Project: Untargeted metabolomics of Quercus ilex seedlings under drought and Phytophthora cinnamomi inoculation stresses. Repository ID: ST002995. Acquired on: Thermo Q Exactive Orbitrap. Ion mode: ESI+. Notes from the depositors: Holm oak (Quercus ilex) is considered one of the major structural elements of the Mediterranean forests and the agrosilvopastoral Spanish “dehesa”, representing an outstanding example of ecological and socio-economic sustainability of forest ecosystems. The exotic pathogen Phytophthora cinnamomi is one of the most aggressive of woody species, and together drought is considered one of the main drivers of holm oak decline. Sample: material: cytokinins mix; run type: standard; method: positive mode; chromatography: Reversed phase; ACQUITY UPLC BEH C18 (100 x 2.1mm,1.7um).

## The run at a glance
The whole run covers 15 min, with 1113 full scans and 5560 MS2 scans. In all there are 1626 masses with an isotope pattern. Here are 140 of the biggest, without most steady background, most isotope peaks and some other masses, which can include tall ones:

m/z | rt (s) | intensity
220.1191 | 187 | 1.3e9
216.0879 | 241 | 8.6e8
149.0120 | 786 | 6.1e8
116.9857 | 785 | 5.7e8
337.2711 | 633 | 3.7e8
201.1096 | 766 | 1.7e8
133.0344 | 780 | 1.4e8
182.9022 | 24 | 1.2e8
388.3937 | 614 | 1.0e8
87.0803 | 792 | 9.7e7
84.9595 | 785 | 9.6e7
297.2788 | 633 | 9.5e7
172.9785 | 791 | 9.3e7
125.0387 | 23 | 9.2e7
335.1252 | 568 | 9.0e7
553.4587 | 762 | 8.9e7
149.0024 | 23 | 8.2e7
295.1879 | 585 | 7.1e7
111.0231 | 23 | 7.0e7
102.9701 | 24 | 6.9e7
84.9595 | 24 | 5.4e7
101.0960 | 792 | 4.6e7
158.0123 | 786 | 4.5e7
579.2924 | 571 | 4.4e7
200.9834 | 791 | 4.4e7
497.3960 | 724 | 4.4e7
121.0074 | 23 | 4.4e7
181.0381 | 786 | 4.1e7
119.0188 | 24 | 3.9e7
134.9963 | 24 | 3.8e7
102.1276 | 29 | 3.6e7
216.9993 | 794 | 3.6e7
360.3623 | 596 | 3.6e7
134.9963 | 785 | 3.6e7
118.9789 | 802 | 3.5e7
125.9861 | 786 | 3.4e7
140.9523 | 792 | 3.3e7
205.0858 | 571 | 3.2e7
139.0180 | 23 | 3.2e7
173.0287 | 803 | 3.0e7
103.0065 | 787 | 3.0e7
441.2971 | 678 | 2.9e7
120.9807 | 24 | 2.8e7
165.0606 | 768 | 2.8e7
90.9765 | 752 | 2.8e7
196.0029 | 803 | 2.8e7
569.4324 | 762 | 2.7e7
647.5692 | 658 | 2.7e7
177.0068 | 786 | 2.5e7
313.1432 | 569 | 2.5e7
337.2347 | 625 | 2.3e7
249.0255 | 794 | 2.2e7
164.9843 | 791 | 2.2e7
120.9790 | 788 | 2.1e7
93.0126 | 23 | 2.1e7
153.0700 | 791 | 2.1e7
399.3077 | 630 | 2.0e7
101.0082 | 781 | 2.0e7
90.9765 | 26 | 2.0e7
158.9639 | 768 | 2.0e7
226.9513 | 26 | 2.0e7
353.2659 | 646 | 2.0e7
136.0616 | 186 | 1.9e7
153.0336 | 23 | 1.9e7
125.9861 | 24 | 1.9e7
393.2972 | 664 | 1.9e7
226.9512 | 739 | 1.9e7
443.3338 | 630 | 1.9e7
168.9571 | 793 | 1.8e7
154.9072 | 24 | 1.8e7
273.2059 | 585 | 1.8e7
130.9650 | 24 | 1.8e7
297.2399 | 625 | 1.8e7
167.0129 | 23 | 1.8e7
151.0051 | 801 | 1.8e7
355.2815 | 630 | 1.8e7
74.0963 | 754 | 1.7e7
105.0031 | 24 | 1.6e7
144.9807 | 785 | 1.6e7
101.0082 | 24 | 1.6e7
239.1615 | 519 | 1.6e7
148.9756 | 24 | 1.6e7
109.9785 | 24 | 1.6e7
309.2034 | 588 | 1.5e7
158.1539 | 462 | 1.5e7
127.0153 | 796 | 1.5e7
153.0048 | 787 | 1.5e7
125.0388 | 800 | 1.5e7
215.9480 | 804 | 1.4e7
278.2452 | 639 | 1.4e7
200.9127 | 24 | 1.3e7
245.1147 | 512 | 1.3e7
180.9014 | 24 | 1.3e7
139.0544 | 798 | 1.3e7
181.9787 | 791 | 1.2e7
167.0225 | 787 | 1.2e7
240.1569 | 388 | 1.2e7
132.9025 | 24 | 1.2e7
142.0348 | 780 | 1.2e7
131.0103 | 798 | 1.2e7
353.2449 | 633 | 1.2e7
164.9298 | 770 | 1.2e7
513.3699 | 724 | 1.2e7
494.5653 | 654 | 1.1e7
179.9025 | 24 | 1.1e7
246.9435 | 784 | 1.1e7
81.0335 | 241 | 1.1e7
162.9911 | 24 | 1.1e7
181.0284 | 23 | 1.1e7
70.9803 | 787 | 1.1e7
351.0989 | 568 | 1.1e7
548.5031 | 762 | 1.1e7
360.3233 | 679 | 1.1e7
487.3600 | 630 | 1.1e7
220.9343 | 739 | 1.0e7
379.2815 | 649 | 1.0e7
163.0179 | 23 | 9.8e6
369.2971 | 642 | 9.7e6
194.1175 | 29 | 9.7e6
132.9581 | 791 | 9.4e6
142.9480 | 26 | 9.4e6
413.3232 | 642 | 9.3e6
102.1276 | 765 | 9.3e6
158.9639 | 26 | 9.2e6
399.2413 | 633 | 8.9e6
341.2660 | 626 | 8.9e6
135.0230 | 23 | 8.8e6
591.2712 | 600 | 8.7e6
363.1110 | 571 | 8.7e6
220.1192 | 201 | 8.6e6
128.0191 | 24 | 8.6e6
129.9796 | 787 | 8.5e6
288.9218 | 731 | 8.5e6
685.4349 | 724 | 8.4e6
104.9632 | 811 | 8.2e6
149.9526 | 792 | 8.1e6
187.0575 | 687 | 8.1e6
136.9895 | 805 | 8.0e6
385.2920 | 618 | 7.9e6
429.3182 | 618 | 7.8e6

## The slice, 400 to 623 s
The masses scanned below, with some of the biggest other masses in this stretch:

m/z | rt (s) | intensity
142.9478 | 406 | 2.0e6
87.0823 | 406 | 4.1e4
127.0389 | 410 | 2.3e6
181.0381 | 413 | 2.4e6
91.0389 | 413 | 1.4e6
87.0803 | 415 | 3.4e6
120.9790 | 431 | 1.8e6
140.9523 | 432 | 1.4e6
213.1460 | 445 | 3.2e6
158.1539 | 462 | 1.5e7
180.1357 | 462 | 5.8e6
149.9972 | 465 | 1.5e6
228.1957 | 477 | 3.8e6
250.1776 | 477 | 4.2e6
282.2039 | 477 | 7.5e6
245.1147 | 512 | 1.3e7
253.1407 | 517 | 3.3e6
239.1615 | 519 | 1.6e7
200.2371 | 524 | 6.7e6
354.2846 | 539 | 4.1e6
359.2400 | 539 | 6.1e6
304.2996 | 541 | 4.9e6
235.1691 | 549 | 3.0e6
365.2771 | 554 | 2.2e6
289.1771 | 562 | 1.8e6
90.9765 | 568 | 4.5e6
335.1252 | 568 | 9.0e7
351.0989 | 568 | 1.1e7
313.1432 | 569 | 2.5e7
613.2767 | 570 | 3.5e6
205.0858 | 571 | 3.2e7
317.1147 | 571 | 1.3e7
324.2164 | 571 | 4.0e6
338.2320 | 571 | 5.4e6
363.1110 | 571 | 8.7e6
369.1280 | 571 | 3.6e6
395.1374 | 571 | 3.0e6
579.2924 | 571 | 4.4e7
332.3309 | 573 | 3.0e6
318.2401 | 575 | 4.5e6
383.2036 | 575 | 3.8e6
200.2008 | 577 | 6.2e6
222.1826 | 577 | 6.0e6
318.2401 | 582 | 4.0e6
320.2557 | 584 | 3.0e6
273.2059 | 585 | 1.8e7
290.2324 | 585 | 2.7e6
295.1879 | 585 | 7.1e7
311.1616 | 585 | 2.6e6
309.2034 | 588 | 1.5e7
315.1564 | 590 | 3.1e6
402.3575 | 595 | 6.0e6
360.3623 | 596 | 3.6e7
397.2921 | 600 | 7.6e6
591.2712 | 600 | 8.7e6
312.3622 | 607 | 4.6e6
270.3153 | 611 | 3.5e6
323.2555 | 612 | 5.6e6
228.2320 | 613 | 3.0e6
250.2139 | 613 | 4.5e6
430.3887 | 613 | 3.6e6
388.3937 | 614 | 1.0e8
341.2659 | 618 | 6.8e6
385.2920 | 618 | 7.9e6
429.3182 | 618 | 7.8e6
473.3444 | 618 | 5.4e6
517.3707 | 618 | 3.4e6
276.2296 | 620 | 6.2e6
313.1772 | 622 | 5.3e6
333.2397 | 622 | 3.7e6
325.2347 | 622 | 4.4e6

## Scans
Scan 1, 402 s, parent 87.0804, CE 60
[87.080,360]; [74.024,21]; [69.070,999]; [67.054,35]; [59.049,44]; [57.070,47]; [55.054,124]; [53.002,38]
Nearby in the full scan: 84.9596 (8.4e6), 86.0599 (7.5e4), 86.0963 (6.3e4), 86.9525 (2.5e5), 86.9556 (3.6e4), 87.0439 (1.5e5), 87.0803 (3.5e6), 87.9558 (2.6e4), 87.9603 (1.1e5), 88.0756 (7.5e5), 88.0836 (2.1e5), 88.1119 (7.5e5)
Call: Likely formula C5H10O ([M+H]+, ion C5H11O+).
Ranked candidates for C5H10O [M+H]+: Cyclopentanol, OC1CCCC1 (25%) | 2-Methyltetrahydrofuran, CC1CCCO1 (5%) | Isoprenol, C=C(C)CCO (4%) | Tetrahydropyran, C1CCOCC1 (3%) | other (63%)
Fragment ions: 55.054: C4H7+ (CH4O lost) | 57.070: C4H9+ (CH2O lost) | 59.049: C3H7O+ (C2H4 lost) | 69.070: C5H9+ (H2O lost) | 87.080: C5H11O+ precursor

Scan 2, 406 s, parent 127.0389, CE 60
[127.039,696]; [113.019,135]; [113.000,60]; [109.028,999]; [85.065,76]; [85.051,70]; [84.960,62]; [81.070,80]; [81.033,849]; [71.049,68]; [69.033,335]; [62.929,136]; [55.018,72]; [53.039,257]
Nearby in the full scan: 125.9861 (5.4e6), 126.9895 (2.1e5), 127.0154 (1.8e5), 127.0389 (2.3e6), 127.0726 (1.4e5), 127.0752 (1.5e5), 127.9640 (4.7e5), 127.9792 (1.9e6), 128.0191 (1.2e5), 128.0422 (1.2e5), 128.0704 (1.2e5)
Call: Ion formula C6H7O3+; adduct and structure open.
Fragment ions: 53.039: C4H5+ (C2H2O3 lost) | 55.018: C3H3O+ (C3H4O2 lost) | 69.033: C4H5O+ (C2H2O2 lost) | 71.049: C4H7O+ (C2O2 lost) | 81.033: C5H5O+ (CH2O2 lost) | 109.028: C6H5O2+ (H2O lost) | 127.039: C6H7O3+ precursor

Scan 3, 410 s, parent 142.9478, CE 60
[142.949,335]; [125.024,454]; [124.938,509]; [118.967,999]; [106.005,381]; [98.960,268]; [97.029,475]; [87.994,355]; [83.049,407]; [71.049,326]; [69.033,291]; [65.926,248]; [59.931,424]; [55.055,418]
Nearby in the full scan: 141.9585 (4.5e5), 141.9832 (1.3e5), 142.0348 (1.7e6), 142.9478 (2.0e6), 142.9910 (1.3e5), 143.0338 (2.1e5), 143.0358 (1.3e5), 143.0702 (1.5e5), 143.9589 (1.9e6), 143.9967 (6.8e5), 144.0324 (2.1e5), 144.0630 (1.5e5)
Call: Mass differences fit H2O to 124.938.

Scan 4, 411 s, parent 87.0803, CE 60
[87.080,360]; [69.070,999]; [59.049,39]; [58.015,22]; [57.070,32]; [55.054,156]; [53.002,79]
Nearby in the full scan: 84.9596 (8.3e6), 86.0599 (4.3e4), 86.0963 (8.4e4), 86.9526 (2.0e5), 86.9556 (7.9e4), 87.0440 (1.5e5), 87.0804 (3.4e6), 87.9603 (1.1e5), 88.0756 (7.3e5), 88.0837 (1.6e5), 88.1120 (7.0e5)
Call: Likely formula C5H10O ([M+H]+, ion C5H11O+).
Ranked candidates for C5H10O [M+H]+: Cyclopentanol, OC1CCCC1 (25%) | 2-Methyltetrahydrofuran, CC1CCCO1 (5%) | Isoprenol, C=C(C)CCO (4%) | Tetrahydropyran, C1CCOCC1 (3%) | other (63%)
Fragment ions: 55.054: C4H7+ (CH4O lost) | 69.070: C5H9+ (H2O lost) | 87.080: C5H11O+ precursor

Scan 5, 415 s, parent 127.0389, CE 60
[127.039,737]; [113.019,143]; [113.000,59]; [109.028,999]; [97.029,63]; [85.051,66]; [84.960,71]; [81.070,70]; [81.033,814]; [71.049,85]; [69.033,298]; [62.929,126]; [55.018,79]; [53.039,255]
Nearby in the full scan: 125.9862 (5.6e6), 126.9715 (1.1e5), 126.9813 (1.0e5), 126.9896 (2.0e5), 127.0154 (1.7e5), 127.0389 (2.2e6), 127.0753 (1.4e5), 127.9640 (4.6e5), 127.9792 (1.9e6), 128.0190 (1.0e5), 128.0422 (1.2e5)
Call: Ion formula C6H7O3+; adduct and structure open.
Fragment ions: 53.039: C4H5+ (C2H2O3 lost) | 55.018: C3H3O+ (C3H4O2 lost) | 69.033: C4H5O+ (C2H2O2 lost) | 71.049: C4H7O+ (C2O2 lost) | 81.033: C5H5O+ (CH2O2 lost) | 97.029: C5H5O2+ (CH2O lost) | 109.028: C6H5O2+ (H2O lost) | 127.039: C6H7O3+ precursor

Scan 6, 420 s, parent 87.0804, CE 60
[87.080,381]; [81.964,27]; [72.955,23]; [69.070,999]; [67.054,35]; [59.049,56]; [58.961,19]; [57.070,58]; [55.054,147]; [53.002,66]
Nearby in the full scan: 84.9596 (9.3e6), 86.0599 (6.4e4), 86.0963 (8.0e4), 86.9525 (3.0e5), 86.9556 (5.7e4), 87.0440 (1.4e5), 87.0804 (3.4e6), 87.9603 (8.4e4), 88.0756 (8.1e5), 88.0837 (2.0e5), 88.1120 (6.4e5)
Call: Likely formula C5H10O ([M+H]+, ion C5H11O+).
Ranked candidates for C5H10O [M+H]+: Cyclopentanol, OC1CCCC1 (25%) | 2-Methyltetrahydrofuran, CC1CCCO1 (5%) | Isoprenol, C=C(C)CCO (4%) | Tetrahydropyran, C1CCOCC1 (3%) | other (63%)
Fragment ions: 55.054: C4H7+ (CH4O lost) | 57.070: C4H9+ (CH2O lost) | 59.049: C3H7O+ (C2H4 lost) | 69.070: C5H9+ (H2O lost) | 87.080: C5H11O+ precursor

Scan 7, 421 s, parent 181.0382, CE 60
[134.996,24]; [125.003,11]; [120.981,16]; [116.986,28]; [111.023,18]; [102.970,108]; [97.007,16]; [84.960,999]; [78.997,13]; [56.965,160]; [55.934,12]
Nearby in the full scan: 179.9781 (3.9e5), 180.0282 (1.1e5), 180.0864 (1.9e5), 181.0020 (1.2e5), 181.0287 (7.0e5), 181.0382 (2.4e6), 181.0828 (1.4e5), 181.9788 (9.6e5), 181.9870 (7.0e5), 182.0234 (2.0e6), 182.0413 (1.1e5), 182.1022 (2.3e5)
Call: Likely inorganic or metal-containing ion.

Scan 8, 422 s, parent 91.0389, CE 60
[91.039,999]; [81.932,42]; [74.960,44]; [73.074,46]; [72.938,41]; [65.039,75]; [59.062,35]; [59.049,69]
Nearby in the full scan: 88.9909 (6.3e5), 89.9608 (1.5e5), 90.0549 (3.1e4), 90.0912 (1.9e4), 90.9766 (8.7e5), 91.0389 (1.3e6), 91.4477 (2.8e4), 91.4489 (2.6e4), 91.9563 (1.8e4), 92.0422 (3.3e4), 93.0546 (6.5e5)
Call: Likely formula C3H6O3 ([M+H]+, ion C3H7O3+).

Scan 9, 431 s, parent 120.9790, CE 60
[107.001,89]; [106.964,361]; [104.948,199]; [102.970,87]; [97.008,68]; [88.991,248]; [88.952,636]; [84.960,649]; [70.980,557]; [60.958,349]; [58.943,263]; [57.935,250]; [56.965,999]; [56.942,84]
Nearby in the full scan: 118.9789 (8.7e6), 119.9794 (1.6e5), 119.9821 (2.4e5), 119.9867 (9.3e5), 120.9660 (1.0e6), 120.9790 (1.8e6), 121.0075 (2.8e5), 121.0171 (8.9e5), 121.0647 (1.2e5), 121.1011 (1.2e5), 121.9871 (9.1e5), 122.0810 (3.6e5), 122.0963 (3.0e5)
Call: Mass differences fit CH4O to 88.952, C2H4O2 to 60.958. The spectrum may be mixed.

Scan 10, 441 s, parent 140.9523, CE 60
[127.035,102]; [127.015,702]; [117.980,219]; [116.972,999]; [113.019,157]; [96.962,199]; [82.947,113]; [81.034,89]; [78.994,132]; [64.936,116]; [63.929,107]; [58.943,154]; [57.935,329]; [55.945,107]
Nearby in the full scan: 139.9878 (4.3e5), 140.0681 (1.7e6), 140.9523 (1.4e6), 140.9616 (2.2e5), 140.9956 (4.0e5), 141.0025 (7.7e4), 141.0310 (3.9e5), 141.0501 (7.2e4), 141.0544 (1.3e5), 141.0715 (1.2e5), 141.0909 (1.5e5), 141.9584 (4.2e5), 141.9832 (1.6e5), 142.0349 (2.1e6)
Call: No confident match or formula. The spectrum may be mixed.

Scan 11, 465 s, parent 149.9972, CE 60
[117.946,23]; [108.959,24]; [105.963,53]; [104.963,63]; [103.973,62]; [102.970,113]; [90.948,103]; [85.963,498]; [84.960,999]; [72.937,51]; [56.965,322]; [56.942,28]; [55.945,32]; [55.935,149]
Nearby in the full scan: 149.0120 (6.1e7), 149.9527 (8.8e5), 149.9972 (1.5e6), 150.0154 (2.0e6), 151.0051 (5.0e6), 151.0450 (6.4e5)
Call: Likely inorganic or metal-containing ion. The spectrum may be mixed.

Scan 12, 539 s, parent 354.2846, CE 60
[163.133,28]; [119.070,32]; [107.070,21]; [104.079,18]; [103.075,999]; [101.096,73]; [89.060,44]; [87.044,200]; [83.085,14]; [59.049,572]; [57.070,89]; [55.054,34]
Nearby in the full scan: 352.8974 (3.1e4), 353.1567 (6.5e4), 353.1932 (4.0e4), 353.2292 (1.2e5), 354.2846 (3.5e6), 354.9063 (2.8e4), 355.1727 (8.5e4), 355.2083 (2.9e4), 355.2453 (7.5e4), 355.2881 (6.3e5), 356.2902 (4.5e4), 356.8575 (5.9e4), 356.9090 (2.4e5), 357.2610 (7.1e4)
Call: Likely formula C17H36O6 ([M+NH4]+, ion C17H40NO6+). Likely class: Organooxygen compounds.
Ranked candidates for C17H36O6 [M+NH4]+: CCCCOCCOCCOCOCCOCCOCCCC (42%) | other (58%)
Fragment ions: 57.070: C4H9+ | 59.049: C3H7O+ | 87.044: C4H7O2+ | 89.060: C4H9O2+ | 101.096: C6H13O+ | 103.075: C5H11O2+

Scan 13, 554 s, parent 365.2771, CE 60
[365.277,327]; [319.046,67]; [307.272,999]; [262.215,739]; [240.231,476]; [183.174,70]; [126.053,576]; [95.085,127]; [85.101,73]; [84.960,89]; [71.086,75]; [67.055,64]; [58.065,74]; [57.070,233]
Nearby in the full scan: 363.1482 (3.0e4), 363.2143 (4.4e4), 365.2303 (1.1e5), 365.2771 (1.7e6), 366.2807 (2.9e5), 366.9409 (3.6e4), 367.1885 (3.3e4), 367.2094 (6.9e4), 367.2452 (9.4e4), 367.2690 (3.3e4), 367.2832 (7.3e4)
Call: Lauramidopropyl betaine, CCCCCCCCCCCC(=O)NCCC[N+](C)(C)CC(=O)[O-] or a close isomer (C19H38N2O3, [M+Na]+).
Fragment ions: 57.070: C4H9+ | 58.065: C3H8N+ | 67.055: C5H7+ | 71.086: C5H11+ | 85.101: C6H13+ | 95.085: C7H11+ | 126.053: C4H9NNaO2+ | 183.174: C12H23O+ (C7H15N2NaO2 lost) | 240.231: C15H30NO+ (C4H8NNaO2 lost) | 262.215: C15H29NNaO+ (C4H9NO2 lost) | 307.272: C17H36N2NaO+ (C2H2O2 lost) | 365.277: C19H38N2NaO3+ precursor

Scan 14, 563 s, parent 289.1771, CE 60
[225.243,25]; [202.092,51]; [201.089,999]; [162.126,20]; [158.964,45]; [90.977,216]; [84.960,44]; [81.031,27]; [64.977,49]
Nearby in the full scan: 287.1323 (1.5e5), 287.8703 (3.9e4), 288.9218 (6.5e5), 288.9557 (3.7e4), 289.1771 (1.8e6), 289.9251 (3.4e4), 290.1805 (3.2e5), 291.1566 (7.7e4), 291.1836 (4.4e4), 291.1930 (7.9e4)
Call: Unassigned.

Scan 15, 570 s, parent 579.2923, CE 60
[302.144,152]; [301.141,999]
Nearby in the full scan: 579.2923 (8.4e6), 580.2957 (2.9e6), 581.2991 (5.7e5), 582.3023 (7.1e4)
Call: Ion formula C32H44NaO8+; adduct and structure open.
Fragment ions: 301.141: C16H22NaO4+

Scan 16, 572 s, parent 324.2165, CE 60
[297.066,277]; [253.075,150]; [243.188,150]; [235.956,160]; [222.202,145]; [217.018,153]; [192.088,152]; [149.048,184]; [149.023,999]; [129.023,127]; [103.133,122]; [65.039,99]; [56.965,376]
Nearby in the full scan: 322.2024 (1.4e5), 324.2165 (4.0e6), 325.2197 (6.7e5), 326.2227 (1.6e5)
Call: [M+NH4]+ of C18H26O4; a weak lead is Dipentyl phthalate, CCCCCOC(=O)c1ccccc1C(=O)OCCCCC or something close to it. Much of the strong signal is not assigned to this ion.

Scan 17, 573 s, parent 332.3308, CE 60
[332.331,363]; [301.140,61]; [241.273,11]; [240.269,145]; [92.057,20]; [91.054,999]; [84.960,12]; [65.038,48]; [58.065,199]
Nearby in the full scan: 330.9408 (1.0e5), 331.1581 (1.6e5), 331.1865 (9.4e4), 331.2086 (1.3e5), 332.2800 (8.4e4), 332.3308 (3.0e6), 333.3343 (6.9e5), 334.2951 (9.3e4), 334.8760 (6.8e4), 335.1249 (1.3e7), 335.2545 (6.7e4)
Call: Ion formula C23H42N+; adduct and structure open.
Fragment ions: 58.065: C3H8N+ | 65.038: C5H5+ | 91.054: C7H7+ | 240.269: C16H34N+ (C7H8 lost) | 332.331: C23H42N+ precursor

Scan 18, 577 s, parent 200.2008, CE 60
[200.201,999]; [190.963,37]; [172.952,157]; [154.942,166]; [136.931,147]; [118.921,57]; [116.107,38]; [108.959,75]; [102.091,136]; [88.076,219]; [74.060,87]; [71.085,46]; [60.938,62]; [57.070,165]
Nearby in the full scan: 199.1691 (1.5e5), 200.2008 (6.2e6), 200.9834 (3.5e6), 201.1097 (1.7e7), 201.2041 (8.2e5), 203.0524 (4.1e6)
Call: Likely formula C12H25NO ([M+H]+, ion C12H26NO+).
Ranked candidates for C12H25NO [M+H]+: Dodecanamide, CCCCCCCCCCCC(N)=O (46%) | other (54%)
Fragment ions: 57.070: C4H9+ (C8H17NO lost) | 71.085: C5H11+ (C7H15NO lost) | 74.060: C3H8NO+ (C9H18 lost) | 88.076: C4H10NO+ (C8H16 lost) | 102.091: C5H12NO+ (C7H14 lost) | 116.107: C6H14NO+ (C6H12 lost) | 200.201: C12H26NO+ precursor

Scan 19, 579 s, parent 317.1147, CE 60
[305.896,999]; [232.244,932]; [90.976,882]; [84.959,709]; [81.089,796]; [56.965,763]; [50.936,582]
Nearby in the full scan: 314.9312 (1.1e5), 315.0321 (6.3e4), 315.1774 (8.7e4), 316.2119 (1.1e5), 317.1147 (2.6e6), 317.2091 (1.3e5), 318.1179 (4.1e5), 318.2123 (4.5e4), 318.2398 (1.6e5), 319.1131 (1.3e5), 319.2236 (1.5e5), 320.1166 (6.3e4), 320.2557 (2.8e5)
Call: Ion formula probably C19H18NaO3+. This ion alone may not settle the call. Much of the strong signal is not assigned to this ion.

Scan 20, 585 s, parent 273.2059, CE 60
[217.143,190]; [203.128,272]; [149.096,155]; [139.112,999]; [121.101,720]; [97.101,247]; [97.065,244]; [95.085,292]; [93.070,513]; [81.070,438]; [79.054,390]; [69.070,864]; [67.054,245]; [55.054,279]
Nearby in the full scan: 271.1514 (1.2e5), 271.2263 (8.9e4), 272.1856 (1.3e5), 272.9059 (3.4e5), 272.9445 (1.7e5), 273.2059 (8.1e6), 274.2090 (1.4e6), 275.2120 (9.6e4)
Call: Likely formula C15H28O4 ([M+H]+, ion C15H29O4+).
Ranked candidates for C15H28O4 [M+H]+: 10-O-butyl 1-O-methyl decanedioate, CCCCOC(=O)CCCCCCCCC(=O)OC (48%) | other (52%)
Fragment ions: 55.054: C4H7+ | 67.054: C5H7+ | 69.070: C5H9+ | 79.054: C6H7+ | 81.070: C6H9+ (C9H20O4 lost) | 93.070: C7H9+ | 95.085: C7H11+ (C8H18O4 lost) | 97.065: C6H9O+ (C9H20O3 lost) | 97.101: C7H13+ (C8H16O4 lost) | 121.101: C9H13+ | 139.112: C9H15O+ (C6H14O3 lost) | 149.096: C10H13O+ | 203.128: C10H19O4+ (C5H10 lost) | 217.143: C11H21O4+ (C4H8 lost)

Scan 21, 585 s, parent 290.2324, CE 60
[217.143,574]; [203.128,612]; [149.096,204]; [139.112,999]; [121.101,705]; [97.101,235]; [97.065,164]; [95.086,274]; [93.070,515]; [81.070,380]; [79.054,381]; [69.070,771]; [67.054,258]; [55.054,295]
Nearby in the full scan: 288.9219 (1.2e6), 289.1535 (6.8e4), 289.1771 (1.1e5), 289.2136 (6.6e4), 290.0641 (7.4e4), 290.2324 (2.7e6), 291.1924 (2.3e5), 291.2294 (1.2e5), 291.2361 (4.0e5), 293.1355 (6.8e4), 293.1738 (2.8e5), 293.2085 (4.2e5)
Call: Comes out with scan 20, and together they fit one molecule, C15H28O4, as [M+H]+ there and [M+NH4]+ here. So this ion is probably C15H32NO4+.
Fragment ions: 55.054: C4H7+ | 67.054: C5H7+ | 69.070: C5H9+ | 79.054: C6H7+ | 81.070: C6H9+ | 93.070: C7H9+ | 95.086: C7H11+ | 97.065: C6H9O+ | 97.101: C7H13+ (C8H19NO4 lost) | 121.101: C9H13+ | 139.112: C9H15O+ | 149.096: C10H13O+ | 203.128: C10H19O4+ (C5H13N lost) | 217.143: C11H21O4+ (C4H11N lost)

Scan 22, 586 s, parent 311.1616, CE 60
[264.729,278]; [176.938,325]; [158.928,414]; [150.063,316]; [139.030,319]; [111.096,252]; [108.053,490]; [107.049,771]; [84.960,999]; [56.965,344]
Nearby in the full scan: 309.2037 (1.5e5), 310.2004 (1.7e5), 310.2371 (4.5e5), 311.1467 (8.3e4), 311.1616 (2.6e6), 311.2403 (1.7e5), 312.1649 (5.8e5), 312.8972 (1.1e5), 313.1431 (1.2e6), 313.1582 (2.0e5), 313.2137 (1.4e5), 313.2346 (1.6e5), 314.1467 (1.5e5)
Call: Elutes with scan 20, and together they fit one molecule, C15H28O4, as [M+H]+ there and [M+K]+ here. The ion is then C15H28KO4+.

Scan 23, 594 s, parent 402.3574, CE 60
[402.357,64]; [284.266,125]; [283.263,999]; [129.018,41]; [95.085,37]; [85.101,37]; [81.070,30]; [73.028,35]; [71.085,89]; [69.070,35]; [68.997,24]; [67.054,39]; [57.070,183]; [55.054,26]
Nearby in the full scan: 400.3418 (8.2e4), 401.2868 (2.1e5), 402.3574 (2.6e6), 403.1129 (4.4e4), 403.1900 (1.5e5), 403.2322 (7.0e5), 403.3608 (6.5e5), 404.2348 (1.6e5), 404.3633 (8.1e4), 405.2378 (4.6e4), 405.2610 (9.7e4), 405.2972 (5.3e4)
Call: Ion formula C23H48NO4+; adduct and structure open.
Ranked candidates for C23H48NO4 [M]+: 2-hexadecanoyloxyethyl-bis(2-hydroxyethyl)-methylazanium, CCCCCCCCCCCCCCCC(=O)OCC[N+](C)(CCO)CCO (37%) | other (63%)
Fragment ions: 57.070: C4H9+ | 71.085: C5H11+ | 283.263: C18H35O2+ (C5H13NO2 lost) | 402.357: C23H48NO4+ precursor

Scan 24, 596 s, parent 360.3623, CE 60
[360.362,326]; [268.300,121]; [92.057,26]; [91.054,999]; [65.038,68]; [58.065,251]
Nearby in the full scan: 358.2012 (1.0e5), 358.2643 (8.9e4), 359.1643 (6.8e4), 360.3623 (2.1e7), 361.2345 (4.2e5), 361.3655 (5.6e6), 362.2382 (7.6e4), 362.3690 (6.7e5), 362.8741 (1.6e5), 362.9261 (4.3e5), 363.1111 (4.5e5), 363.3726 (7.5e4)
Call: Ion formula C25H46N+; adduct and structure open. Likely class: Benzene and substituted derivatives.
Fragment ions: 58.065: C3H8N+ | 65.038: C5H5+ | 91.054: C7H7+ | 268.300: C18H38N+ (C7H8 lost) | 360.362: C25H46N+ precursor

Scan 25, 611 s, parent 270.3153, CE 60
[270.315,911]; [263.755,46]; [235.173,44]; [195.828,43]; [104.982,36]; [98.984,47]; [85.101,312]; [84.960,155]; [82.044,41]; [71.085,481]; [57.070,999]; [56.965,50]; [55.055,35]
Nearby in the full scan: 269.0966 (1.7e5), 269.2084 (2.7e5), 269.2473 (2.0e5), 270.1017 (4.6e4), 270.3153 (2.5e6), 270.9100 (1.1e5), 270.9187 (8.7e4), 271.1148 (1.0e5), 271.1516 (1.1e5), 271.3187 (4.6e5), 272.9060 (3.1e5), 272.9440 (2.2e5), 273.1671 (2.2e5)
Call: Ion formula C18H40N+; adduct and structure open.
Fragment ions: 57.070: C4H9+ | 71.085: C5H11+ (C13H29N lost) | 85.101: C6H13+ (C12H27N lost) | 270.315: C18H40N+ precursor

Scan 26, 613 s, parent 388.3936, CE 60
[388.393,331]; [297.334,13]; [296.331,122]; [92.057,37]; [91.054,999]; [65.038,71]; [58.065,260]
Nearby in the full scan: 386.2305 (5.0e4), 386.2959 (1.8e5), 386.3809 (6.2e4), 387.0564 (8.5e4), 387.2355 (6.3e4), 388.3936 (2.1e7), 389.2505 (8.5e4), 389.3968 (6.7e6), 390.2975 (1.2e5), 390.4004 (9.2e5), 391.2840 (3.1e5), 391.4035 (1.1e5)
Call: Ion formula C27H50N+; adduct and structure open.
Fragment ions: 58.065: C3H8N+ | 65.038: C5H5+ | 91.054: C7H7+ | 296.331: C20H42N+ (C7H8 lost) | 388.393: C27H50N+ precursor

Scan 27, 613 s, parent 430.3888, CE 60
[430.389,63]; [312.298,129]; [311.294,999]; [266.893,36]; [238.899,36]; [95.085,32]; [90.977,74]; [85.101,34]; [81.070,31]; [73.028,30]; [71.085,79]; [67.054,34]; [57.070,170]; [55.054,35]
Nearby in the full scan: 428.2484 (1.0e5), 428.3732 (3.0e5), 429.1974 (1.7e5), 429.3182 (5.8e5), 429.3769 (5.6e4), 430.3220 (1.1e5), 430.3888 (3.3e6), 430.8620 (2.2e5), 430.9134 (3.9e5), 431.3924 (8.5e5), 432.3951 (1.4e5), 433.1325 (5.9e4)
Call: Ion formula C25H52NO4+; adduct and structure open.
Ranked candidates for C25H52NO4 [M]+: bis(2-hydroxyethyl)-methyl-(2-octadecanoyloxyethyl)azanium, CCCCCCCCCCCCCCCCCC(=O)OCC[N+](C)(CCO)CCO (36%) | other (64%)
Fragment ions: 57.070: C4H9+ | 71.085: C5H11+ | 311.294: C20H39O2+ (C5H13NO2 lost) | 430.389: C25H52NO4+ precursor

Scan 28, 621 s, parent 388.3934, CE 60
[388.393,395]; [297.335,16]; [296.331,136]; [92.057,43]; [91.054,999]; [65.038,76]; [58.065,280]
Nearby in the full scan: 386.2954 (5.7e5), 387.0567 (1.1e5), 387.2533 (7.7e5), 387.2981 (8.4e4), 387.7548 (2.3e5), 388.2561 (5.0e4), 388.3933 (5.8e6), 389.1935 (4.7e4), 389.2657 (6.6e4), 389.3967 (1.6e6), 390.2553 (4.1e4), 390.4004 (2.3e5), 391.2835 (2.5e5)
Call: Ion formula C27H50N+; adduct and structure open. Likely class: Benzene and substituted derivatives.
Fragment ions: 58.065: C3H8N+ | 65.038: C5H5+ | 91.054: C7H7+ | 296.331: C20H42N+ (C7H8 lost) | 388.393: C27H50N+ precursor

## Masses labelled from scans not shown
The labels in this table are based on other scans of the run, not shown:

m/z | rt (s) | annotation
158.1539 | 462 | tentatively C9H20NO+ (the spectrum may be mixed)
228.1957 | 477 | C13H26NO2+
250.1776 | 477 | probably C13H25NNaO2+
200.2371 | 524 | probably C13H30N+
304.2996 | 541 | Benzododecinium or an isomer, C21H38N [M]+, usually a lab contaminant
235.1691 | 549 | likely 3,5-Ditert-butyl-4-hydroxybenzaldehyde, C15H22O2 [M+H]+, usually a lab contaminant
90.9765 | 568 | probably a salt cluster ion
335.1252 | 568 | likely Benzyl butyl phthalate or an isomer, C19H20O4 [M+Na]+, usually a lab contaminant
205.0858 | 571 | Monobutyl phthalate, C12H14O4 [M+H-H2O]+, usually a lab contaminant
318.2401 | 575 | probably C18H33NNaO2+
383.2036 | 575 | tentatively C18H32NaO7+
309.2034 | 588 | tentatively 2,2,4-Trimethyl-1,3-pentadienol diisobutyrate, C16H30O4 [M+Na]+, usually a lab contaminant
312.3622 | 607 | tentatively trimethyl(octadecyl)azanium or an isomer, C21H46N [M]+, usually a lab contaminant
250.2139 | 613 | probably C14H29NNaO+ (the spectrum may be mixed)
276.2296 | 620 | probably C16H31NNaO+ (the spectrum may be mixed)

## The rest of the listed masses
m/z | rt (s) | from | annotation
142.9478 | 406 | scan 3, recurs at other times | unassigned (perhaps background, or a peak's tail)
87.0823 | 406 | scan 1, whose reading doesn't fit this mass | unassigned
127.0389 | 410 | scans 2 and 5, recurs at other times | C6H7O3+ (perhaps background, or a peak's tail)
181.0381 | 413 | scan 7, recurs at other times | probably an inorganic or metal-containing ion (perhaps background, or a peak's tail)
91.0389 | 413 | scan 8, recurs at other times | probably C3H6O3 [M+H]+ (perhaps background, or a peak's tail)
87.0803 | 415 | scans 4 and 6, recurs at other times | probably C5H10O [M+H]+ (perhaps background, or a peak's tail)
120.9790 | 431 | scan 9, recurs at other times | unassigned (perhaps background, or a peak's tail)
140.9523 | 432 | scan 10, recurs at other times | unassigned (perhaps background, or a peak's tail)
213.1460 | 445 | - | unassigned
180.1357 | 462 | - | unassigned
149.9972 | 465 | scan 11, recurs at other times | probably an inorganic or metal-containing ion (perhaps background, or a peak's tail)
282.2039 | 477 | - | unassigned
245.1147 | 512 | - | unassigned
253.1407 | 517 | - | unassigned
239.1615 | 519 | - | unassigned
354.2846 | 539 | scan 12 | probably C17H36O6 [M+NH4]+
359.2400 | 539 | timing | probably [M+Na]+ of the molecule that gives 354.2846 (C17H36O6)
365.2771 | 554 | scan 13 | Lauramidopropyl betaine or an isomer, C19H38N2O3 [M+Na]+, usually a lab contaminant
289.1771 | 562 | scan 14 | unassigned
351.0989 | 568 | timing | probably [M+K]+ of the molecule that gives 335.1252 (likely Benzyl butyl phthalate or an isomer), usually a lab contaminant
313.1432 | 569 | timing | probably [M+H]+ of the molecule that gives 335.1252 (likely Benzyl butyl phthalate or an isomer), usually a lab contaminant
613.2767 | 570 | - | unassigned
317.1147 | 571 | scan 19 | tentatively C19H18NaO3+ (the spectrum may be mixed)
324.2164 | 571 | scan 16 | tentatively Dipentyl phthalate or an isomer, C18H26O4 [M+NH4]+ (the spectrum may be mixed), usually a lab contaminant
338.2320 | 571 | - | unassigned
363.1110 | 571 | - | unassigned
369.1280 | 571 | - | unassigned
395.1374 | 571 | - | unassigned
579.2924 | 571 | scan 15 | C32H44NaO8+
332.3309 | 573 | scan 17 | C23H42N+
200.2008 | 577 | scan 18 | probably C12H25NO [M+H]+
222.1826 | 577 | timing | probably [M+Na]+ of the molecule that gives 200.2008 (C12H25NO)
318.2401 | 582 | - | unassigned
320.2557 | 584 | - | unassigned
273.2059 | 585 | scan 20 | probably C15H28O4 [M+H]+
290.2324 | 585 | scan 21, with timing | probably [M+NH4]+ of the molecule that gives 273.2059 (C15H28O4)
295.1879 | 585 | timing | probably [M+Na]+ of the molecule that gives 273.2059 (C15H28O4)
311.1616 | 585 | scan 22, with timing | probably [M+K]+ of the molecule that gives 273.2059 (C15H28O4)
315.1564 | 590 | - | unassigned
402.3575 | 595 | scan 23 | C23H48NO4+
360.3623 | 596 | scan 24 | C25H46N+
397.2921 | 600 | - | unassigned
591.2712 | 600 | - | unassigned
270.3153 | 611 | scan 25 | C18H40N+
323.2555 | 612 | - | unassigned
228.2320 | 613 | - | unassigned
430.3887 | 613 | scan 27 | C25H52NO4+
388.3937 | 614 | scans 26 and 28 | C27H50N+
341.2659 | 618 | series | likely an ethoxylated polymer, one of a series with steps of C2H4O
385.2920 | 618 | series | likely an ethoxylated polymer, one of a series with steps of C2H4O
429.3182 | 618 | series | likely an ethoxylated polymer, one of a series with steps of C2H4O
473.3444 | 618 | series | likely an ethoxylated polymer, one of a series with steps of C2H4O
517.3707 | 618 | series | likely an ethoxylated polymer, one of a series with steps of C2H4O
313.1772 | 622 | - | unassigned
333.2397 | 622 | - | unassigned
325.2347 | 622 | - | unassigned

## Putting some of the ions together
- At 539 s, 2 masses probably come from one molecule, C17H36O6: 354.2846 [M+NH4]+ and 359.2400 [M+Na]+.
- At 568 s, 3 masses probably come from one molecule, likely Benzyl butyl phthalate or an isomer (C19H20O4), usually a lab contaminant: 335.1252 [M+Na]+, 313.1432 [M+H]+ and 351.0989 [M+K]+.
- At 577 s, 2 masses probably come from one molecule, C12H25NO: 200.2008 [M+H]+ and 222.1826 [M+Na]+.
- At 585 s, 4 masses probably come from one molecule, C15H28O4: 273.2059 [M+H]+, 295.1879 [M+Na]+, 290.2324 [M+NH4]+ and 311.1616 [M+K]+.